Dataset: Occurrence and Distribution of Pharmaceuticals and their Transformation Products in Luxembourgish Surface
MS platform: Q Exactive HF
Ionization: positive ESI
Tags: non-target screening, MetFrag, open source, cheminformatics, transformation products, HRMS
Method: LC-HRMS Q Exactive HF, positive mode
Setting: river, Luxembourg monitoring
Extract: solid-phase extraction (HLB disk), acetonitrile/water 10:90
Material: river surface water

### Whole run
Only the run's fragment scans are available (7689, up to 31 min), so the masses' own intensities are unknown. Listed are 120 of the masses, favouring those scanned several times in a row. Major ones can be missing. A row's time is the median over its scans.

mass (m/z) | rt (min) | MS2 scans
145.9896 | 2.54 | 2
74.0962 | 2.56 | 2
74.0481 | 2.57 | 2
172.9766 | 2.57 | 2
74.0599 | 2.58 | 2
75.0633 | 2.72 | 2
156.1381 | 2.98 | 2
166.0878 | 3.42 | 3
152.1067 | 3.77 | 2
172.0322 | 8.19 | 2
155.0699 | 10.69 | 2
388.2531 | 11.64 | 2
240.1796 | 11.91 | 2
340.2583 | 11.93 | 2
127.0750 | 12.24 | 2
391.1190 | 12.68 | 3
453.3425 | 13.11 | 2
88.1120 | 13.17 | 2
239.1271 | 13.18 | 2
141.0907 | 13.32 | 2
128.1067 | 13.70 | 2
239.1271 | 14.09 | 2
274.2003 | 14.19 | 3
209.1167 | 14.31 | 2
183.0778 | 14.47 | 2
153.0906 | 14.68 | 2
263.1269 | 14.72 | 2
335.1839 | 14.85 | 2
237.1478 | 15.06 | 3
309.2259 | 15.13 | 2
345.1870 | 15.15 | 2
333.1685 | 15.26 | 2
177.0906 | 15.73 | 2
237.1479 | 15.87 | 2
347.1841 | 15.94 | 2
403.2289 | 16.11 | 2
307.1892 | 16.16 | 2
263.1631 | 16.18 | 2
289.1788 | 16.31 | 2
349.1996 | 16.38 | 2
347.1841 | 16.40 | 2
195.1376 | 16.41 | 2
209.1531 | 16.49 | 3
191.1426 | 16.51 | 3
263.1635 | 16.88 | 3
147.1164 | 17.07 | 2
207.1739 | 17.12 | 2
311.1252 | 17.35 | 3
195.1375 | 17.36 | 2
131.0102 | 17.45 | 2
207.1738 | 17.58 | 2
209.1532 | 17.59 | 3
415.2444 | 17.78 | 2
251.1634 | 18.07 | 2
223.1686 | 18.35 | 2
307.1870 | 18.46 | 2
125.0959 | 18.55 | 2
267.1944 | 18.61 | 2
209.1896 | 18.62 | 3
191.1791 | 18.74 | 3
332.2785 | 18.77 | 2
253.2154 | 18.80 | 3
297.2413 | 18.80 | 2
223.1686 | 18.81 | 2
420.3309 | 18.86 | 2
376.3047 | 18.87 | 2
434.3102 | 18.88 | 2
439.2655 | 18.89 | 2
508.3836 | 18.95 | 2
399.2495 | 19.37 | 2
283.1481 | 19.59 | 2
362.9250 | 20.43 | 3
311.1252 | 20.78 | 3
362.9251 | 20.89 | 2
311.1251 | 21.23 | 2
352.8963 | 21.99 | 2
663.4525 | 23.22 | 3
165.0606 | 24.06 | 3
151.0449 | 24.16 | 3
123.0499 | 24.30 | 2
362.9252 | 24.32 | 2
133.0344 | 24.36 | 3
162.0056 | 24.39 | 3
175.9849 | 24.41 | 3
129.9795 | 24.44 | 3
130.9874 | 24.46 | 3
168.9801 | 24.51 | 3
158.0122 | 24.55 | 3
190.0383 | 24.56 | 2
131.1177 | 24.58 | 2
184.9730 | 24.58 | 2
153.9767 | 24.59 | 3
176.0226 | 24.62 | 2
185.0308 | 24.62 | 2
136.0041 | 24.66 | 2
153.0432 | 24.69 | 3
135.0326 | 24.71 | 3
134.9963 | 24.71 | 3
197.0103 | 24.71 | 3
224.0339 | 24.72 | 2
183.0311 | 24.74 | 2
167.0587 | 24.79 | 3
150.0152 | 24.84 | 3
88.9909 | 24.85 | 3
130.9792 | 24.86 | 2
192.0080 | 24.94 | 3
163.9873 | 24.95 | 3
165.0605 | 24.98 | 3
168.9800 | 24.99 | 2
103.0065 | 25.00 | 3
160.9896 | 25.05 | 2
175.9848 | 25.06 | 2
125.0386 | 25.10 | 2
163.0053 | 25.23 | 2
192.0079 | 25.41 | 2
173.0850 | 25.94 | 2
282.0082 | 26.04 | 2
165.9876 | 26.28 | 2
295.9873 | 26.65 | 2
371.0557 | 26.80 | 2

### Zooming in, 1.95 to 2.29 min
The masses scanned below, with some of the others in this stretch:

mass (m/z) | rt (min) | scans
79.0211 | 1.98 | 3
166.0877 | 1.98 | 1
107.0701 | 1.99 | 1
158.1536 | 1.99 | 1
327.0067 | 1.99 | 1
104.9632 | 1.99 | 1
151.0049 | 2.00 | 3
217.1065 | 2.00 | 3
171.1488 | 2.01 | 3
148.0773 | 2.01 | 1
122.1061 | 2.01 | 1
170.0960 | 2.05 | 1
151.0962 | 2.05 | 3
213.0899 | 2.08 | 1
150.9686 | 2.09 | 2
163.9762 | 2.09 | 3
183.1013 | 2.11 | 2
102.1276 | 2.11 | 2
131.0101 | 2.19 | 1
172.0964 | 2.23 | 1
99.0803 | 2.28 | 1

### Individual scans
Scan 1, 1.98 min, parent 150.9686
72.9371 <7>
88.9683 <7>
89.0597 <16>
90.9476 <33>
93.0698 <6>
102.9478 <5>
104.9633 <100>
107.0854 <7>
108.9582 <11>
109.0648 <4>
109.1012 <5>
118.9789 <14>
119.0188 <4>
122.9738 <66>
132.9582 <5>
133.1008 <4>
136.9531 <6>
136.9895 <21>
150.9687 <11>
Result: Reads as inorganic or metal-containing ion.

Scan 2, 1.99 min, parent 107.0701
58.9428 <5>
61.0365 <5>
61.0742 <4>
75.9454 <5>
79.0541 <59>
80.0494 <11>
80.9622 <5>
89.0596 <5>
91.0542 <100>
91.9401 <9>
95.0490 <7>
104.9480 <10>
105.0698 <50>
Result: Best ion formula, uncertain: C4H11O3+. The call may need more than this one scan.

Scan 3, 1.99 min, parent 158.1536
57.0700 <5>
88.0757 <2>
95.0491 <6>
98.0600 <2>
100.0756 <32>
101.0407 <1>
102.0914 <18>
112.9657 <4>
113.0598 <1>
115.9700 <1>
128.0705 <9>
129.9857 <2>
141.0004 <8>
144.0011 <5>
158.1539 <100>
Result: Best ion formula, uncertain: C9H20NO+.
Annotated peaks:
158.1539 precursor
102.0914 C5H12NO+ (C4H8 lost)
100.0756 C5H10NO+ (C4H10 lost)
88.0757 C4H10NO+ (C5H10 lost)
57.0700 C4H9+

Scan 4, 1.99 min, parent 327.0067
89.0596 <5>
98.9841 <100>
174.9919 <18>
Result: Best ion formula, uncertain: C9H19Cl3O4P+. This scan alone may not settle the call.
Ranked candidates for C9H18Cl3O4P [M+H]+:
0.25 Tris(1-chloro-2-propyl)phosphate, CC(CCl)OP(=O)(OC(C)CCl)OC(C)CCl
0.03 Tris(2-chloropropyl) phosphate, CC(Cl)COP(=O)(OCC(C)Cl)OCC(C)Cl
0.72 other

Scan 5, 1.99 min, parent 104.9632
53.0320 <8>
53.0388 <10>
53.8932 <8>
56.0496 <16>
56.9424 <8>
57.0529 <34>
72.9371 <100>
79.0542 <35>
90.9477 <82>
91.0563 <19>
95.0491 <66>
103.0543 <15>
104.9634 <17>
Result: Probably not a sample metabolite as such: iron adduct ion, FeCH5O2+.

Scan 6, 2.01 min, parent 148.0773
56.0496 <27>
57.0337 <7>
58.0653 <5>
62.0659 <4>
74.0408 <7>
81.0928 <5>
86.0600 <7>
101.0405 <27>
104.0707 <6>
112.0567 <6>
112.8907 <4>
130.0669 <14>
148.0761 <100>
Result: Mass differences fit H2O to 130.0669, 2 H2O to 112.0567. By mass alone: 86.0600 C4H8NO+, 58.0653 C3H8N+, 57.0337 C3H5O+, 56.0496 C3H6N+.

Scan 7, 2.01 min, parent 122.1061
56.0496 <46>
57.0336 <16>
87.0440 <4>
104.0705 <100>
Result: Unassigned.

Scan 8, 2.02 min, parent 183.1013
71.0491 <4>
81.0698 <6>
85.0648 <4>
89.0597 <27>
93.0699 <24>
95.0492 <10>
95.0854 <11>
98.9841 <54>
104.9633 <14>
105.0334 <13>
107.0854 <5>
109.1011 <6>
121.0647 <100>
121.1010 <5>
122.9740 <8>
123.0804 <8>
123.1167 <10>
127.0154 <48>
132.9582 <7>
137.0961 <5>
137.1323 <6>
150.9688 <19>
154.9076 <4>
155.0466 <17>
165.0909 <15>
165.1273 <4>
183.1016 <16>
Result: Likely formula C10H14O3 ([M+H]+, ion C10H15O3+).
Ranked candidates for C10H14O3 [M+H]+:
0.23 2-(2-phenoxyethoxy)ethanol, OCCOCCOc1ccccc1
0.77 other
Annotated peaks:
183.1016 precursor
165.0909 C10H13O2+ (H2O lost)
137.0961 C9H13O+ (CH2O2 lost)
123.0804 C8H11O+ (C2H4O2 lost)
121.1010 C9H13+ (CH2O3 lost)
121.0647 C8H9O+ (C2H6O2 lost)
109.1011 C8H13+ (C2H2O3 lost)
107.0854 C8H11+ (C2H4O3 lost)
105.0334 C7H5O+
95.0854 C7H11+ (C3H4O3 lost)
95.0492 C6H7O+ (C4H8O2 lost)
93.0699 C7H9+ (C3H6O3 lost)
89.0597 C4H9O2+ (C6H6O lost)
85.0648 C5H9O+ (C5H6O2 lost)
81.0698 C6H9+
71.0491 C4H7O+

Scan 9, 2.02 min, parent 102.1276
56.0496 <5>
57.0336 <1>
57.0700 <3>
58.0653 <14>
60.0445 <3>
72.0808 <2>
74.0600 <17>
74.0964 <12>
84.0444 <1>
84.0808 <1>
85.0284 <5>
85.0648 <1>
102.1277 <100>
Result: Ion formula C6H16N+; adduct and structure open.

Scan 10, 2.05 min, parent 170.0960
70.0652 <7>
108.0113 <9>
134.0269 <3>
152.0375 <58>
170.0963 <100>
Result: Probably not a sample metabolite as such: calcium adduct ion, CaC6H16N3+.

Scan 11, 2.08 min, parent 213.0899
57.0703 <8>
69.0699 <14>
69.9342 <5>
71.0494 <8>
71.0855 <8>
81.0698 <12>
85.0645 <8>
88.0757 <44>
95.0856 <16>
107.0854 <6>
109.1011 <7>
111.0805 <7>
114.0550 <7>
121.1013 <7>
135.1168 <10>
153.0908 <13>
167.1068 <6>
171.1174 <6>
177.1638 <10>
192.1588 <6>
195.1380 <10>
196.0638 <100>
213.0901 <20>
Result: Mass differences fit NH3 to 196.0638. Formula candidates: C6H17N2O4S+ 0.70. Top candidate: [M+H]+ of C6H16N2O4S. If C6H17N2O4S+: peaks explained: 196.0638 C6H14NO4S+, 114.0550 C5H8NO2+, 88.0757 C4H10NO+, 85.0645 C5H9O+, 81.0698 C6H9+, 71.0855 C5H11+, 71.0494 C4H7O+, 69.0699 C5H9+, 57.0703 C4H9+.

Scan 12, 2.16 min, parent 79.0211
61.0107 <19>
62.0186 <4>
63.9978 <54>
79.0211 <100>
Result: Best structure, with high confidence: Dimethyl sulfoxide, C[S+](C)[O-] (C2H6OS, [M+H]+).
Ranked candidates for C2H6OS [M+H]+:
0.90 Dimethyl sulfoxide, C[S+](C)[O-]
0.10 other
Annotated peaks:
79.0211 precursor
61.0107 C2H5S+ (H2O lost)

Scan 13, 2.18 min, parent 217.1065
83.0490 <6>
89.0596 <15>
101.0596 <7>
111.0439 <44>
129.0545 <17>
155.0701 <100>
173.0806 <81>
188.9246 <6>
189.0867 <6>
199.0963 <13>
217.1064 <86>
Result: Tentatively Lactone G (AA-DEG), O=C1CCCCC(=O)OCCOCCO1 or a related isomer (C10H16O5, [M+H]+).
Ranked candidates for C10H16O5 [M+H]+:
0.47 Lactone G (AA-DEG), O=C1CCCCC(=O)OCCOCCO1
0.53 other
Annotated peaks:
217.1064 precursor
199.0963 C10H15O4+ (H2O lost)
173.0806 C8H13O4+ (C2H4O lost)
155.0701 C8H11O3+ (C2H6O2 lost)
129.0545 C6H9O3+ (C4H8O2 lost)
111.0439 C6H7O2+
101.0596 C5H9O2+
89.0596 C4H9O2+
83.0490 C5H7O+

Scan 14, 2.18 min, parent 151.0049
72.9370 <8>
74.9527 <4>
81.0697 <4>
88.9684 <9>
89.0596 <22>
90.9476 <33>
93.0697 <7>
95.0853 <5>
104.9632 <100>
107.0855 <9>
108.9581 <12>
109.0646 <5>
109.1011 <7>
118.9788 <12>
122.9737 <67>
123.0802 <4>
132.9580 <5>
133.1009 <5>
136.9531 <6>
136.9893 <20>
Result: Reads as inorganic or metal-containing ion.

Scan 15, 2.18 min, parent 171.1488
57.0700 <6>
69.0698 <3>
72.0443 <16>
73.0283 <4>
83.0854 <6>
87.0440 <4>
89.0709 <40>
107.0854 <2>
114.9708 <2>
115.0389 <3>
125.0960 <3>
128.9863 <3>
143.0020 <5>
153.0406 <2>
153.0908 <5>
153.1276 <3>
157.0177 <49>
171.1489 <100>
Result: Best ion formula, uncertain: C9H19N2O+.
Annotated peaks:
171.1489 precursor
125.0960 C8H13O+ (CH6N2 lost)
107.0854 C8H11+
89.0709 C3H9N2O+ (C6H10 lost)
83.0854 C6H11+ (C3H8N2O lost)
72.0443 C3H6NO+ (C6H13N lost)
69.0698 C5H9+
57.0700 C4H9+

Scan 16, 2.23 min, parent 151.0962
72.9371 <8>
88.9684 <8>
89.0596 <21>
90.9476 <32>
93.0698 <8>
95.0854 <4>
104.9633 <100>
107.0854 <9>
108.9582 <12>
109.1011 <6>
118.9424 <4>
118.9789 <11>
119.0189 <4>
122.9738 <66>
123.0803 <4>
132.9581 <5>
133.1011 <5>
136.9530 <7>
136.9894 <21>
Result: Likely formula C6H14O4 ([M+H]+, ion C6H15O4+). Much of the strong signal is not assigned to this ion.

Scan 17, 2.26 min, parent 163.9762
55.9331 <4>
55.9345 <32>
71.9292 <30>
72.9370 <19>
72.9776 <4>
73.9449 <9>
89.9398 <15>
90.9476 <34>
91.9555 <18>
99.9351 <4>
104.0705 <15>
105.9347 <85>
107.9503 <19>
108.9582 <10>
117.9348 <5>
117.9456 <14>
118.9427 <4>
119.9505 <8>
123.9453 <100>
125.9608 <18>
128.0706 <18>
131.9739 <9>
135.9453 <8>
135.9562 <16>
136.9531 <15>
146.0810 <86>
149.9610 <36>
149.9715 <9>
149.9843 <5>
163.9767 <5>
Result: Reads as inorganic or metal-containing ion.

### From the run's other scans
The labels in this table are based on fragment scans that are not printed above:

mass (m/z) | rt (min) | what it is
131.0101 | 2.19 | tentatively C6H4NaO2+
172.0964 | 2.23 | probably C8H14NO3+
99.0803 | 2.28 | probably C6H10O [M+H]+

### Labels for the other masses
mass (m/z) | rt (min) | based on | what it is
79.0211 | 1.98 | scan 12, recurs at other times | Dimethyl sulfoxide, C2H6OS [M+H]+, usually a lab contaminant (perhaps background, or a peak's tail)
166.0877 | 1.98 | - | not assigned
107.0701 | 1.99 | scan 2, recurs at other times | tentatively C4H11O3+ (perhaps background, or a peak's tail)
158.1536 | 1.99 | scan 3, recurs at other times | tentatively C9H20NO+ (perhaps background, or a peak's tail)
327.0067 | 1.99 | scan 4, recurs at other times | tentatively C9H19Cl3O4P+ (perhaps background, or a peak's tail)
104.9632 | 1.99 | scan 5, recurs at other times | probably an iron adduct ion (perhaps background, or a peak's tail)
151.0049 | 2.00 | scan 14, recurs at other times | probably an inorganic or metal-containing ion (perhaps background, or a peak's tail)
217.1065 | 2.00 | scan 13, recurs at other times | tentatively Lactone G (AA-DEG) or an isomer, C10H16O5 [M+H]+, usually a lab contaminant (perhaps background, or a peak's tail)
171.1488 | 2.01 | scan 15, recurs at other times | tentatively C9H19N2O+ (perhaps background, or a peak's tail)
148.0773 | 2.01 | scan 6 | not assigned
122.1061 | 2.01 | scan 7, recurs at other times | not assigned (perhaps background, or a peak's tail)
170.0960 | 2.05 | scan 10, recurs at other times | probably a calcium adduct ion (perhaps background, or a peak's tail)
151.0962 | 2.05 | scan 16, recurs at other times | probably C6H14O4 [M+H]+ (the spectrum may be mixed) (perhaps background, or a peak's tail)
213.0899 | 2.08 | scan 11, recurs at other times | not assigned (perhaps background, or a peak's tail)
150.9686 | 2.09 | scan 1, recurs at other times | probably an inorganic or metal-containing ion (perhaps background, or a peak's tail)
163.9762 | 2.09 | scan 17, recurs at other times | probably an inorganic or metal-containing ion (perhaps background, or a peak's tail)
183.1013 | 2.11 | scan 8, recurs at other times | probably C10H14O3 [M+H]+ (perhaps background, or a peak's tail)
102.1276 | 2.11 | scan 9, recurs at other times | probably C6H16N+ (perhaps background, or a peak's tail)